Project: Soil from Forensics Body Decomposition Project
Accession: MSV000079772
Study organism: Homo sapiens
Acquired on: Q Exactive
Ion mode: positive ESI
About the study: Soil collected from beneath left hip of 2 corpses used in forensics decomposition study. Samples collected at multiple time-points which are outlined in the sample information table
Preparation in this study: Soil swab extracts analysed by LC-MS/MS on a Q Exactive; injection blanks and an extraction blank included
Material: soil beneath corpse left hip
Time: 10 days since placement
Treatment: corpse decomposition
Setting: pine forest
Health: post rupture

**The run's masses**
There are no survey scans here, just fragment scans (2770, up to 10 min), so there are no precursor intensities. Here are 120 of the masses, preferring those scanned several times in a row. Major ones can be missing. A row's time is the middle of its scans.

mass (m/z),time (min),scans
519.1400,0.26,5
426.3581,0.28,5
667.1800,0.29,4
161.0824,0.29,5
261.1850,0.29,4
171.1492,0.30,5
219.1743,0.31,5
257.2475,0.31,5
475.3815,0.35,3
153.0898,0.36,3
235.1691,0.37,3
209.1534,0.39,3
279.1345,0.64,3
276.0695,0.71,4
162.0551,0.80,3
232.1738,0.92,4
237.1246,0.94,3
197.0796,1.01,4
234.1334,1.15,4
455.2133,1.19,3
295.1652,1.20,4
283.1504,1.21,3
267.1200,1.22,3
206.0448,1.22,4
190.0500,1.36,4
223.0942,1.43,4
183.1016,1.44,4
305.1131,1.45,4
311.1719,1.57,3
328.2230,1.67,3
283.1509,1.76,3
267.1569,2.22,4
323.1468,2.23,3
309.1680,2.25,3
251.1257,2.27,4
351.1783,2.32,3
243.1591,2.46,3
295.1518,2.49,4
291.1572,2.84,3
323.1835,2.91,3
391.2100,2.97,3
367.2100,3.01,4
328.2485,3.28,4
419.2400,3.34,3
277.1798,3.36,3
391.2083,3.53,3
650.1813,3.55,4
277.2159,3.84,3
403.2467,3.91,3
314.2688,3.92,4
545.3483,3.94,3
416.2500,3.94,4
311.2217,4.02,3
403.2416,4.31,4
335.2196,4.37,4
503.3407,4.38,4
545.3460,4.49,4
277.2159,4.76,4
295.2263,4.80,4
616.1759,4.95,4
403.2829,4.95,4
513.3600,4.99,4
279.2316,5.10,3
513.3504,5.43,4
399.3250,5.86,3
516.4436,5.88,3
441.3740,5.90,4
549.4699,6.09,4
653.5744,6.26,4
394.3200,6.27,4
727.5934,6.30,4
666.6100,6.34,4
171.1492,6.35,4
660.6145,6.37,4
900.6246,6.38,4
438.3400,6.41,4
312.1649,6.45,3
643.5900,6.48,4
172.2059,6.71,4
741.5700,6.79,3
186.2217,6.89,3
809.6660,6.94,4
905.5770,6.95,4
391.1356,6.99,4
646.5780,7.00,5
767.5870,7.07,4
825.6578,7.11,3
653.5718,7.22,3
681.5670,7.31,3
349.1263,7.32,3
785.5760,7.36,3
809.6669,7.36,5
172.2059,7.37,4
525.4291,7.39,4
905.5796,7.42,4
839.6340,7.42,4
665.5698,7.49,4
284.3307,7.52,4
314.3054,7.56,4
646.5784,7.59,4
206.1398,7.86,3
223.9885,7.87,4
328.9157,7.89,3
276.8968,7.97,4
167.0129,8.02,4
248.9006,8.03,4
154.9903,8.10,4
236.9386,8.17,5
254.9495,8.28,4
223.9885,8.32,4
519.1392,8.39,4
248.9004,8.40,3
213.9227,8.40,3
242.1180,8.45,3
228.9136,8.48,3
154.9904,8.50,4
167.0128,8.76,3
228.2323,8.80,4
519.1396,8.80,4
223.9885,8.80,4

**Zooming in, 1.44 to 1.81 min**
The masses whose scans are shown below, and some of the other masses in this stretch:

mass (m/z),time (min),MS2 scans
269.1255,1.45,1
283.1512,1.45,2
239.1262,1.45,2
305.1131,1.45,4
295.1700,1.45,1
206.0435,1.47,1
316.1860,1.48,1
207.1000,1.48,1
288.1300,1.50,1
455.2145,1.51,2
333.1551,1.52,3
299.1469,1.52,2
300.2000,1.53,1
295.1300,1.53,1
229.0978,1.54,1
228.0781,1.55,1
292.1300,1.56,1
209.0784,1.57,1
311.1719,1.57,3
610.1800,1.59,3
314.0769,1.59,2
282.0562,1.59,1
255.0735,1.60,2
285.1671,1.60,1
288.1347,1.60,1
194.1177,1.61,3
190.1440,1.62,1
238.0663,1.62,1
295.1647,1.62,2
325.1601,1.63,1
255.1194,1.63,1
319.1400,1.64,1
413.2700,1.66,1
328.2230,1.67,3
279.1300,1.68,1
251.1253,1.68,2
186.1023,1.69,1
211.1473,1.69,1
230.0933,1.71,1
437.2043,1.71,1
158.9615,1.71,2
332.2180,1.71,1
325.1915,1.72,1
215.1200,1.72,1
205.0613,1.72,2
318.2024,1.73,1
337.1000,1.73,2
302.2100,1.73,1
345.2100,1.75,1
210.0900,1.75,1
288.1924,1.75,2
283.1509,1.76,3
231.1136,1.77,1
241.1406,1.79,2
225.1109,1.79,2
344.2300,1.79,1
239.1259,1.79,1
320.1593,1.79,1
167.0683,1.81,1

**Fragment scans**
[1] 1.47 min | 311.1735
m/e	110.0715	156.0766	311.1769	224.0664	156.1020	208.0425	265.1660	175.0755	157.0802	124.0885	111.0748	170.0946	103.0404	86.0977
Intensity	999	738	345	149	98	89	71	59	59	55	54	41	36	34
Ion C14H23N4O4+, likely [M+H]+ of C14H22N4O4; structure open. Estimated probability 0.98.
Peak assignments: 265.1660 C13H21N4O2+ (CH2O2 lost); 224.0664 C9H10N3O4+ (C5H13N lost); 175.0755 C11H11O2+; 156.1020 C8H14NO2+; 156.0766 C6H10N3O2+; 110.0715 C5H8N3+
Ranked candidates for C14H22N4O4 [M+H]+: CC(C)CCNC(=O)CC(=O)NC(Cc1cnc[nH]1)C(=O)O (in silico) 0.05; CCCCCNC(=O)CC(=O)NC(Cc1cnc[nH]1)C(=O)O (in silico) 0.05; something else 0.90

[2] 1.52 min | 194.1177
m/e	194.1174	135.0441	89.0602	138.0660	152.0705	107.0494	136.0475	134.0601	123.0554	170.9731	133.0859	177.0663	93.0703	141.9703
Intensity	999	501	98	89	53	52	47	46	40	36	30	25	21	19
Composition C11H16NO2+; not identified further. Estimated probability 0.99.
Peak assignments: 194.1174 C11H16NO2+ precursor; 152.0705 C8H10NO2+ (C3H6 lost); 135.0441 C8H7O2+ (C3H9N lost); 134.0601 C8H8NO+ (C3H8O lost); 107.0494 C7H7O+ (C4H9NO lost); 93.0703 C7H9+
Ranked candidates for C11H16NO2 [M]+: (4-carboxyphenyl)methyl-trimethylazanium, C[N+](C)(C)Cc1ccc(C(=O)O)cc1 0.15; C[N+](C)(C)CC(=O)c1ccc(O)cc1 (in silico) 0.07; something else 0.78

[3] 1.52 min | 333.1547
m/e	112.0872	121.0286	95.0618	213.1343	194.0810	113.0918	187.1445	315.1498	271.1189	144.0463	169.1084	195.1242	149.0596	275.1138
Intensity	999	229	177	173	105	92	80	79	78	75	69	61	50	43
Appears at about the same time as scan 1, and the two masses fit one molecule, C14H22N4O4, as [M+H]+ there and [M+Na]+ here. Going by this scan only: Tentatively CC(O)C(NC(=O)c1ccccc1O)C(=O)NCCc1cnc[nH]1 (C16H20N4O4, [M+H]+). Estimated probability 0.54.
Peak assignments: 275.1138 C13H15N4O3+ (C3H6O lost); 271.1189 C14H15N4O2+ (C2H6O2 lost); 213.1343 C9H17N4O2+; 195.1242 C9H15N4O+; 194.0810 C10H12NO3+; 169.1084 C7H13N4O+; 149.0596 C9H9O2+; 121.0286 C7H5O2+; 112.0872 C5H10N3+
Ranked candidates for C16H20N4O4 [M+H]+: CC(O)C(NC(=O)c1ccccc1O)C(=O)NCCc1cnc[nH]1 0.54; something else 0.46

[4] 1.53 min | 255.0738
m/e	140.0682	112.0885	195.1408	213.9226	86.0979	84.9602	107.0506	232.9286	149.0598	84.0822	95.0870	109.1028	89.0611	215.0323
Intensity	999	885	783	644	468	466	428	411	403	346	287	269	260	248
Tentative composition C12H12N2NaO3+. This scan alone may not settle the call.

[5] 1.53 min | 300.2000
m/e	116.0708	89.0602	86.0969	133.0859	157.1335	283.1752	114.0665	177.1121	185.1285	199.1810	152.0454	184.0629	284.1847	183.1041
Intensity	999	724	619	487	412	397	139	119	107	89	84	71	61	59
Precursor loses NH3 to 283.1752. Fragments with one fitting formula: 116.0708 C5H10NO2+, 89.0602 C4H9O2+, 86.0969 C5H12N+. Commonly read as 89.0602 (polyethylene glycol unit), 86.0969 (leucine or isoleucine immonium), though other structures fit.

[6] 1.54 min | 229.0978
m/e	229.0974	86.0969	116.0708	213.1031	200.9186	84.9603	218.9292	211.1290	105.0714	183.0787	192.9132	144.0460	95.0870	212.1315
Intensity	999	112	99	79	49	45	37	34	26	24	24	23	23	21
Candidate ion formulas, none certain: C13H13N2O2+, score 0.32.

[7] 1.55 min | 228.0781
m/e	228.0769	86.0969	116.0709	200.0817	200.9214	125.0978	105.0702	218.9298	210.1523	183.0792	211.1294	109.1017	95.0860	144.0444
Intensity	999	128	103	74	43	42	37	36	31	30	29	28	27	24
Fragments with one fitting formula: 116.0709 C5H10NO2+, 109.1017 C8H13+, 105.0702 C8H9+, 95.0860 C7H11+, 86.0969 C5H12N+. Commonly read as 86.0969 (leucine or isoleucine immonium), though other structures fit.

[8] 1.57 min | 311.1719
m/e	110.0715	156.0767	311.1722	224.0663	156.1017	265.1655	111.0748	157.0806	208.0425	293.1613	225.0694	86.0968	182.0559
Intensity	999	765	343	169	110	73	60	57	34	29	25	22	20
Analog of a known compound (CCCCC(=O)NC(Cc1c[nH]cn1)C(=O)O); mass difference +71.0371, +C3H5NO. That gives C14H22N4O4 ([M+H]+). The scaffold is a hypothesis.
Peak assignments: 311.1722 C14H23N4O4+ precursor; 293.1613 C14H21N4O3+ (H2O lost); 265.1655 C13H21N4O2+ (CH2O2 lost); 156.1017 C8H14NO2+; 156.0767 C6H10N3O2+; 110.0715 C5H8N3+; 86.0968 C5H12N+

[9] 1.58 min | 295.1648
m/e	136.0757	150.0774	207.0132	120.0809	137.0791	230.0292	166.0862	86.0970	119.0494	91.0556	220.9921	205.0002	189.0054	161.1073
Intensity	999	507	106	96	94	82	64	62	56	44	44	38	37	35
Tentative: H-Tyr-Leu-OH (C15H22N2O4, [M+H]+), C(C(C)C)C(NC(=O)C(N)Cc1ccc(O)cc1)C(=O)O, or a close isomer. The isomer H-Tyr-Ile-OH (CCC(C)C(NC(=O)C(N)Cc1ccc(O)cc1)C(=O)O) fits about as well.
Peak assignments: 166.0862 C9H12NO2+; 136.0757 C8H10NO+; 120.0809 C8H10N+; 119.0494 C8H7O+; 86.0970 C5H12N+

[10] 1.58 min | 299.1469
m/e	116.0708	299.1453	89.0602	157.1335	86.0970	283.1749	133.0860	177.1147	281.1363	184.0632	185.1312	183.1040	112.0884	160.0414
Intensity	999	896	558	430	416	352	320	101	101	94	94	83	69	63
Precursor loses H2O to 281.1363. Fragments with one fitting formula: 116.0708 C5H10NO2+, 89.0602 C4H9O2+, 86.0970 C5H12N+. Commonly read as 89.0602 (polyethylene glycol unit), 86.0970 (leucine or isoleucine immonium), though other structures fit.

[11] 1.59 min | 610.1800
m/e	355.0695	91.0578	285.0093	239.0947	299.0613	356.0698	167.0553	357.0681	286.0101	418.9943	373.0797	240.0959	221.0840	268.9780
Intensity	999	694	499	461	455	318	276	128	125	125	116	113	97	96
Likely siloxane background ion. Estimated probability 0.95.

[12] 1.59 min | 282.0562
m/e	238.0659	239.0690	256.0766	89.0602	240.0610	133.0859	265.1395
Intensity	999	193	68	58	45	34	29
Precursor loses CO2 to 238.0659. Fragments with one fitting formula: 89.0602 C4H9O2+.

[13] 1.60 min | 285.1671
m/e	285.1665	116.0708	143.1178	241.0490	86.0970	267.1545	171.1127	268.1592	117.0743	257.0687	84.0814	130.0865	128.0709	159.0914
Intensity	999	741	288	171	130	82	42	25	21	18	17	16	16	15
Fragments with one fitting formula: 86.0970 C5H12N+. Commonly read as 86.0970 (leucine or isoleucine immonium), though other structures fit. Candidate ion formulas, none certain: C10H25N2O7+, score 0.35.

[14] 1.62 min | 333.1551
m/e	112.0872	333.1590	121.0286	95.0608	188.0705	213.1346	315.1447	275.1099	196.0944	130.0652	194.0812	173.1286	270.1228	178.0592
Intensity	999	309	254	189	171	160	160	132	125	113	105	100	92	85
Comes out with scan 1, and the two masses fit one molecule, C14H22N4O4, as [M+H]+ there and [M+Na]+ here. Without that clue: Tentatively CC(O)C(NC(=O)c1ccccc1O)C(=O)NCCc1cnc[nH]1 (C16H20N4O4, [M+H]+). Estimated probability 0.51.
Peak assignments: 333.1590 C16H21N4O4+ precursor; 315.1447 C16H19N4O3+ (H2O lost); 270.1228 C15H16N3O2+ (CH5NO2 lost); 213.1346 C9H17N4O2+; 194.0812 C10H12NO3+; 188.0705 C11H10NO2+; 173.1286 C8H17N2O2+; 130.0652 C9H8N+; 121.0286 C7H5O2+; 112.0872 C5H10N3+; 95.0608 C5H7N2+
Ranked candidates for C16H20N4O4 [M+H]+: CC(O)C(NC(=O)c1ccccc1O)C(=O)NCCc1cnc[nH]1 0.51; something else 0.49

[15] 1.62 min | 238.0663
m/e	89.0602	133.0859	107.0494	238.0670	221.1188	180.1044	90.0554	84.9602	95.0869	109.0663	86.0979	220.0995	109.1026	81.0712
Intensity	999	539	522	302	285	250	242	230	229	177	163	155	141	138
No confident match or formula.

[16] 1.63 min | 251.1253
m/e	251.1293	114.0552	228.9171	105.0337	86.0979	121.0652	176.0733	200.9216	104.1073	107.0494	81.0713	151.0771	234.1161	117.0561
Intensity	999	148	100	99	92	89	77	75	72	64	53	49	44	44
Fragments with one fitting formula: 114.0552 C5H8NO2+, 104.1073 C5H14NO+. Commonly read as 104.1073 (choline), though other structures fit.

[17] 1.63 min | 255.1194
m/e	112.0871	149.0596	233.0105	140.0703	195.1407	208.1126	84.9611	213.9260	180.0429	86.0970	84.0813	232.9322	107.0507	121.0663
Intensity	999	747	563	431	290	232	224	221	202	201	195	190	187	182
Unknown.

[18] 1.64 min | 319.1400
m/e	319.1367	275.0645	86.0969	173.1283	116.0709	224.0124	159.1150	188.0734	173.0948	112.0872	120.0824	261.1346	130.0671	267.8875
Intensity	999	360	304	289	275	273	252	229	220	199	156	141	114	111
Fragments with one fitting formula: 116.0709 C5H10NO2+, 86.0969 C5H12N+. Commonly read as 86.0969 (leucine or isoleucine immonium), though other structures fit.

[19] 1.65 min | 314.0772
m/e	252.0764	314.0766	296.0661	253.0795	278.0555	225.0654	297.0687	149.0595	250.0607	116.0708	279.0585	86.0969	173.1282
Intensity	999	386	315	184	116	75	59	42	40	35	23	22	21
Ion C15H12N3O5+, likely [M+H]+ of C15H11N3O5; structure open. Estimated probability 0.97.
Peak assignments: 314.0766 C15H12N3O5+ precursor; 296.0661 C15H10N3O4+ (H2O lost); 278.0555 C15H8N3O3+ (2 H2O lost); 252.0764 C14H10N3O2+ (CH2O3 lost); 225.0654 C13H9N2O2+ (C2H3NO3 lost); 149.0595 C9H9O2+

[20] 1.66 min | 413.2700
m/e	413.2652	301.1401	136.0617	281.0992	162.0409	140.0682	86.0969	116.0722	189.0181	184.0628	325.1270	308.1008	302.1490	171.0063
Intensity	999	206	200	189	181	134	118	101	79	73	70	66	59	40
Fragments with one fitting formula: 86.0969 C5H12N+. Commonly read as 86.0969 (leucine or isoleucine immonium), though other structures fit.

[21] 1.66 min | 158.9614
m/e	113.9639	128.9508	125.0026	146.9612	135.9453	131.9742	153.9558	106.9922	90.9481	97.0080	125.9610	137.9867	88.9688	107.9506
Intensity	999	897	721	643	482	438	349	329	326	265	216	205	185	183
Likely salt cluster ion. Estimated probability 0.80.

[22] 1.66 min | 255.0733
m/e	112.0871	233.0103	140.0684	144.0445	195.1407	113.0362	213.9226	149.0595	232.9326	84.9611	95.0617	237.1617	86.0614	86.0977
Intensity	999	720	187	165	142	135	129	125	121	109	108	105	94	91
Unassigned.

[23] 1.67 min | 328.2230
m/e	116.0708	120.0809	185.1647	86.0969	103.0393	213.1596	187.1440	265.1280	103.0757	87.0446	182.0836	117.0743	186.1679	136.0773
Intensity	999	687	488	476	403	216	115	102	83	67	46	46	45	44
Ion C16H30N3O4+, likely [M+H]+ of C16H29N3O4; structure open. Estimated probability 0.97.
Peak assignments: 213.1596 C11H21N2O2+; 187.1440 C9H19N2O2+; 185.1647 C10H21N2O+; 120.0809 C8H10N+; 116.0708 C5H10NO2+; 103.0757 C5H11O2+; 103.0393 C4H7O3+; 87.0446 C4H7O2+; 86.0969 C5H12N+
Ranked candidates for C16H29N3O4 [M+H]+: Leu-Val-Pro, CC(C)CC(N)C(=O)NC(C(=O)N1CCCC1C(=O)O)C(C)C 0.07; Val-Leu-Pro, CC(C)CC(NC(=O)C(N)C(C)C)C(=O)N1CCCC1C(=O)O 0.05; Ile-Val-Pro, CCC(C)C(N)C(=O)NC(C(=O)N1CCCC1C(=O)O)C(C)C 0.04; something else 0.84

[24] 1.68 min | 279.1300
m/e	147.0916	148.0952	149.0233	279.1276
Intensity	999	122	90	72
Candidate ion formulas, none certain: C9H19N4O6+, score 0.30.

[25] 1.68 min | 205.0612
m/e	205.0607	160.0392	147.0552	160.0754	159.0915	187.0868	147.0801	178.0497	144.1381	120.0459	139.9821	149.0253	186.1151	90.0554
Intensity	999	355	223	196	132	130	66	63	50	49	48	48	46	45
Precursor loses HCN to 178.0497, CH3NO to 160.0392.

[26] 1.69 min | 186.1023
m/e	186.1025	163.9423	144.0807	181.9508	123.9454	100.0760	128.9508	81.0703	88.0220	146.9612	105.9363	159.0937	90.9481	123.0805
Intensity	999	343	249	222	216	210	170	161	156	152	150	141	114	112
Fragments with one fitting formula: 144.0807 C10H10N+, 81.0703 C6H9+.

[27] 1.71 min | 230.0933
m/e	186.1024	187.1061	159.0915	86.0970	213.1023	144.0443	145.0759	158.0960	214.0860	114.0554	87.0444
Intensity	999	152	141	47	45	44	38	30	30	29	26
Fragments with one fitting formula: 159.0915 C10H11N2+. Candidate ion formulas, none certain: C12H12N3O2+, score 0.12.

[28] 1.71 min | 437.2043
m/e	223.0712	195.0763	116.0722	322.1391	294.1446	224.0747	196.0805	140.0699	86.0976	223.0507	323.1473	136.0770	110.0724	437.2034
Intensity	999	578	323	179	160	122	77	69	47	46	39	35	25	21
Tentative composition C20H29N4O7+. Estimated probability 0.51.
Peak assignments: 437.2034 C20H29N4O7+ precursor; 322.1391 C15H20N3O5+; 294.1446 C14H20N3O4+; 223.0712 C10H11N2O4+; 223.0507 C13H7N2O2+; 195.0763 C9H11N2O3+; 86.0976 C5H12N+

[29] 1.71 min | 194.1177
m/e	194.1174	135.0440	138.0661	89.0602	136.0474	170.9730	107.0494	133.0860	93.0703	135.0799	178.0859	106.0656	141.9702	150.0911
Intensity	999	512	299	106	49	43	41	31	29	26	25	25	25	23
Composition C11H16NO2+; not identified further. This scan alone may not settle the call. Estimated probability 0.96.
Peak assignments: 194.1174 C11H16NO2+ precursor; 178.0859 C10H12NO2+ (CH4 lost); 150.0911 C9H12NO+ (C2H4O lost); 135.0799 C9H11O+ (C2H5NO lost); 135.0440 C8H7O2+ (C3H9N lost); 107.0494 C7H7O+ (C4H9NO lost); 106.0656 C7H8N+ (C4H8O2 lost); 93.0703 C7H9+

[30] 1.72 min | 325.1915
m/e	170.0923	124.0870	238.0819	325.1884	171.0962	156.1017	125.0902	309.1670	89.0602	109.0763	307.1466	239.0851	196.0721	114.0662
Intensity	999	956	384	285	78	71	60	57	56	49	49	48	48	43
Fragments with one fitting formula: 89.0602 C4H9O2+.

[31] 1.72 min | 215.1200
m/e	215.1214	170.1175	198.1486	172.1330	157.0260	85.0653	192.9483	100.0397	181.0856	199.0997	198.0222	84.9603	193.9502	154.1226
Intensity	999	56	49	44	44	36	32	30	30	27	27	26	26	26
No confident match or formula.

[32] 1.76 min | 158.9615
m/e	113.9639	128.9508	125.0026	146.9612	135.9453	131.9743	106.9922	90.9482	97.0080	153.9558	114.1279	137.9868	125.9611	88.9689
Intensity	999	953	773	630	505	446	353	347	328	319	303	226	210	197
Likely salt cluster ion. Estimated probability 0.80.

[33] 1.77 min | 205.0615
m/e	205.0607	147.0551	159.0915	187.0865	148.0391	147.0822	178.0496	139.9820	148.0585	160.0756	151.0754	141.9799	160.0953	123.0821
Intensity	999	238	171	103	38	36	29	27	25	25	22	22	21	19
No confident match or formula.

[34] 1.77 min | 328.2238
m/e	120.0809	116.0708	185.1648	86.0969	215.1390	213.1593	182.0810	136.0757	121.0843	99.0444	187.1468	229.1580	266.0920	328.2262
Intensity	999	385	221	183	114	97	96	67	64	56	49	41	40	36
Ion C16H30N3O4+, likely [M+H]+ of C16H29N3O4; structure open. Estimated probability 0.97.
Peak assignments: 328.2262 C16H30N3O4+ precursor; 215.1390 C10H19N2O3+; 213.1593 C11H21N2O2+; 185.1648 C10H21N2O+; 182.0810 C9H12NO3+; 136.0757 C8H10NO+; 120.0809 C8H10N+; 116.0708 C5H10NO2+; 99.0444 C5H7O2+; 86.0969 C5H12N+
Ranked candidates for C16H29N3O4 [M+H]+: Val-Ile-Pro, CCC(C)C(NC(=O)C(N)C(C)C)C(=O)N1CCCC1C(=O)O 0.15; Val-Leu-Pro, CC(C)CC(NC(=O)C(N)C(C)C)C(=O)N1CCCC1C(=O)O 0.14; Leu-Val-Pro, CC(C)CC(N)C(=O)NC(C(=O)N1CCCC1C(=O)O)C(C)C 0.08; Ile-Val-Pro, CCC(C)C(N)C(=O)NC(C(=O)N1CCCC1C(=O)O)C(C)C 0.05; something else 0.58

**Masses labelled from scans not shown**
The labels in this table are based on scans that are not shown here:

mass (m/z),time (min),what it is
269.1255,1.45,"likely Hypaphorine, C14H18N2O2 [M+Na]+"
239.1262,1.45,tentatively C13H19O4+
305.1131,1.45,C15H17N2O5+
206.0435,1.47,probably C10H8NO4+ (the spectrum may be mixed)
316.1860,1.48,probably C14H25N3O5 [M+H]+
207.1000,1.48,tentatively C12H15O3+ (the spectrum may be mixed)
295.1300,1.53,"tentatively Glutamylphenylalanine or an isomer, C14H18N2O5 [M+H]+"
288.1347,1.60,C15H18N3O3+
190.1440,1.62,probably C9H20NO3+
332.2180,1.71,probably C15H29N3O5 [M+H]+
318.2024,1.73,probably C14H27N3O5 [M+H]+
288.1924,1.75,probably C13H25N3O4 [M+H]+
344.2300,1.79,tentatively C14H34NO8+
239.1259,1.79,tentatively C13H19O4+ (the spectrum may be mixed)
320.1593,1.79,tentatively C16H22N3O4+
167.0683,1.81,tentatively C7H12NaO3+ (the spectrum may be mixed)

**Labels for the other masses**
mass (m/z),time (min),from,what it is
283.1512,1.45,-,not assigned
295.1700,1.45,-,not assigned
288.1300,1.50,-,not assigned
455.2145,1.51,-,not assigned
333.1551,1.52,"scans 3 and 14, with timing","tentatively CC(O)C(NC(=O)c1ccccc1O)C(=O)NCCc1cnc[nH]1, C16H20N4O4 [M+H]+, though it may just be [M+Na]+ of the molecule that gives 311.1719 (C14H22N4O4)"
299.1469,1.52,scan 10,not assigned
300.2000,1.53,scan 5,not assigned
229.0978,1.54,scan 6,not assigned
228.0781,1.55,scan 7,not assigned
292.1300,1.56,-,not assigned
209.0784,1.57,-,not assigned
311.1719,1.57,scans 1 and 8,probably C14H22N4O4 [M+H]+
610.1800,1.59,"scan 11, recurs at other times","probably a siloxane background ion (perhaps background, or a peak's tail)"
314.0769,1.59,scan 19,probably C15H11N3O5 [M+H]+
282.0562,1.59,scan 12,not assigned
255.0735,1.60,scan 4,tentatively C12H12N2NaO3+
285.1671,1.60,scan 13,not assigned
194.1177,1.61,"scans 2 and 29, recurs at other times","C11H16NO2+ (perhaps background, or a peak's tail)"
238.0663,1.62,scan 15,not assigned
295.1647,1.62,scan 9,"tentatively H-Tyr-Leu-OH or an isomer, C15H22N2O4 [M+H]+"
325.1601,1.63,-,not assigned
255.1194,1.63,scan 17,not assigned
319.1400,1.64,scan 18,not assigned
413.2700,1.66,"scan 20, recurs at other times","not assigned (perhaps background, or a peak's tail)"
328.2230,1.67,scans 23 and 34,probably C16H29N3O4 [M+H]+
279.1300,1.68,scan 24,not assigned
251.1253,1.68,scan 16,not assigned
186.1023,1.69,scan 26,not assigned
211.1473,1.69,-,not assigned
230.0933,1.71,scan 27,not assigned
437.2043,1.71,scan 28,tentatively C20H29N4O7+
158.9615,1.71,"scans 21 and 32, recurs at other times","probably a salt cluster ion (perhaps background, or a peak's tail)"
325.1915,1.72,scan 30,not assigned
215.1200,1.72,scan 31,not assigned
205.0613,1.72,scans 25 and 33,not assigned
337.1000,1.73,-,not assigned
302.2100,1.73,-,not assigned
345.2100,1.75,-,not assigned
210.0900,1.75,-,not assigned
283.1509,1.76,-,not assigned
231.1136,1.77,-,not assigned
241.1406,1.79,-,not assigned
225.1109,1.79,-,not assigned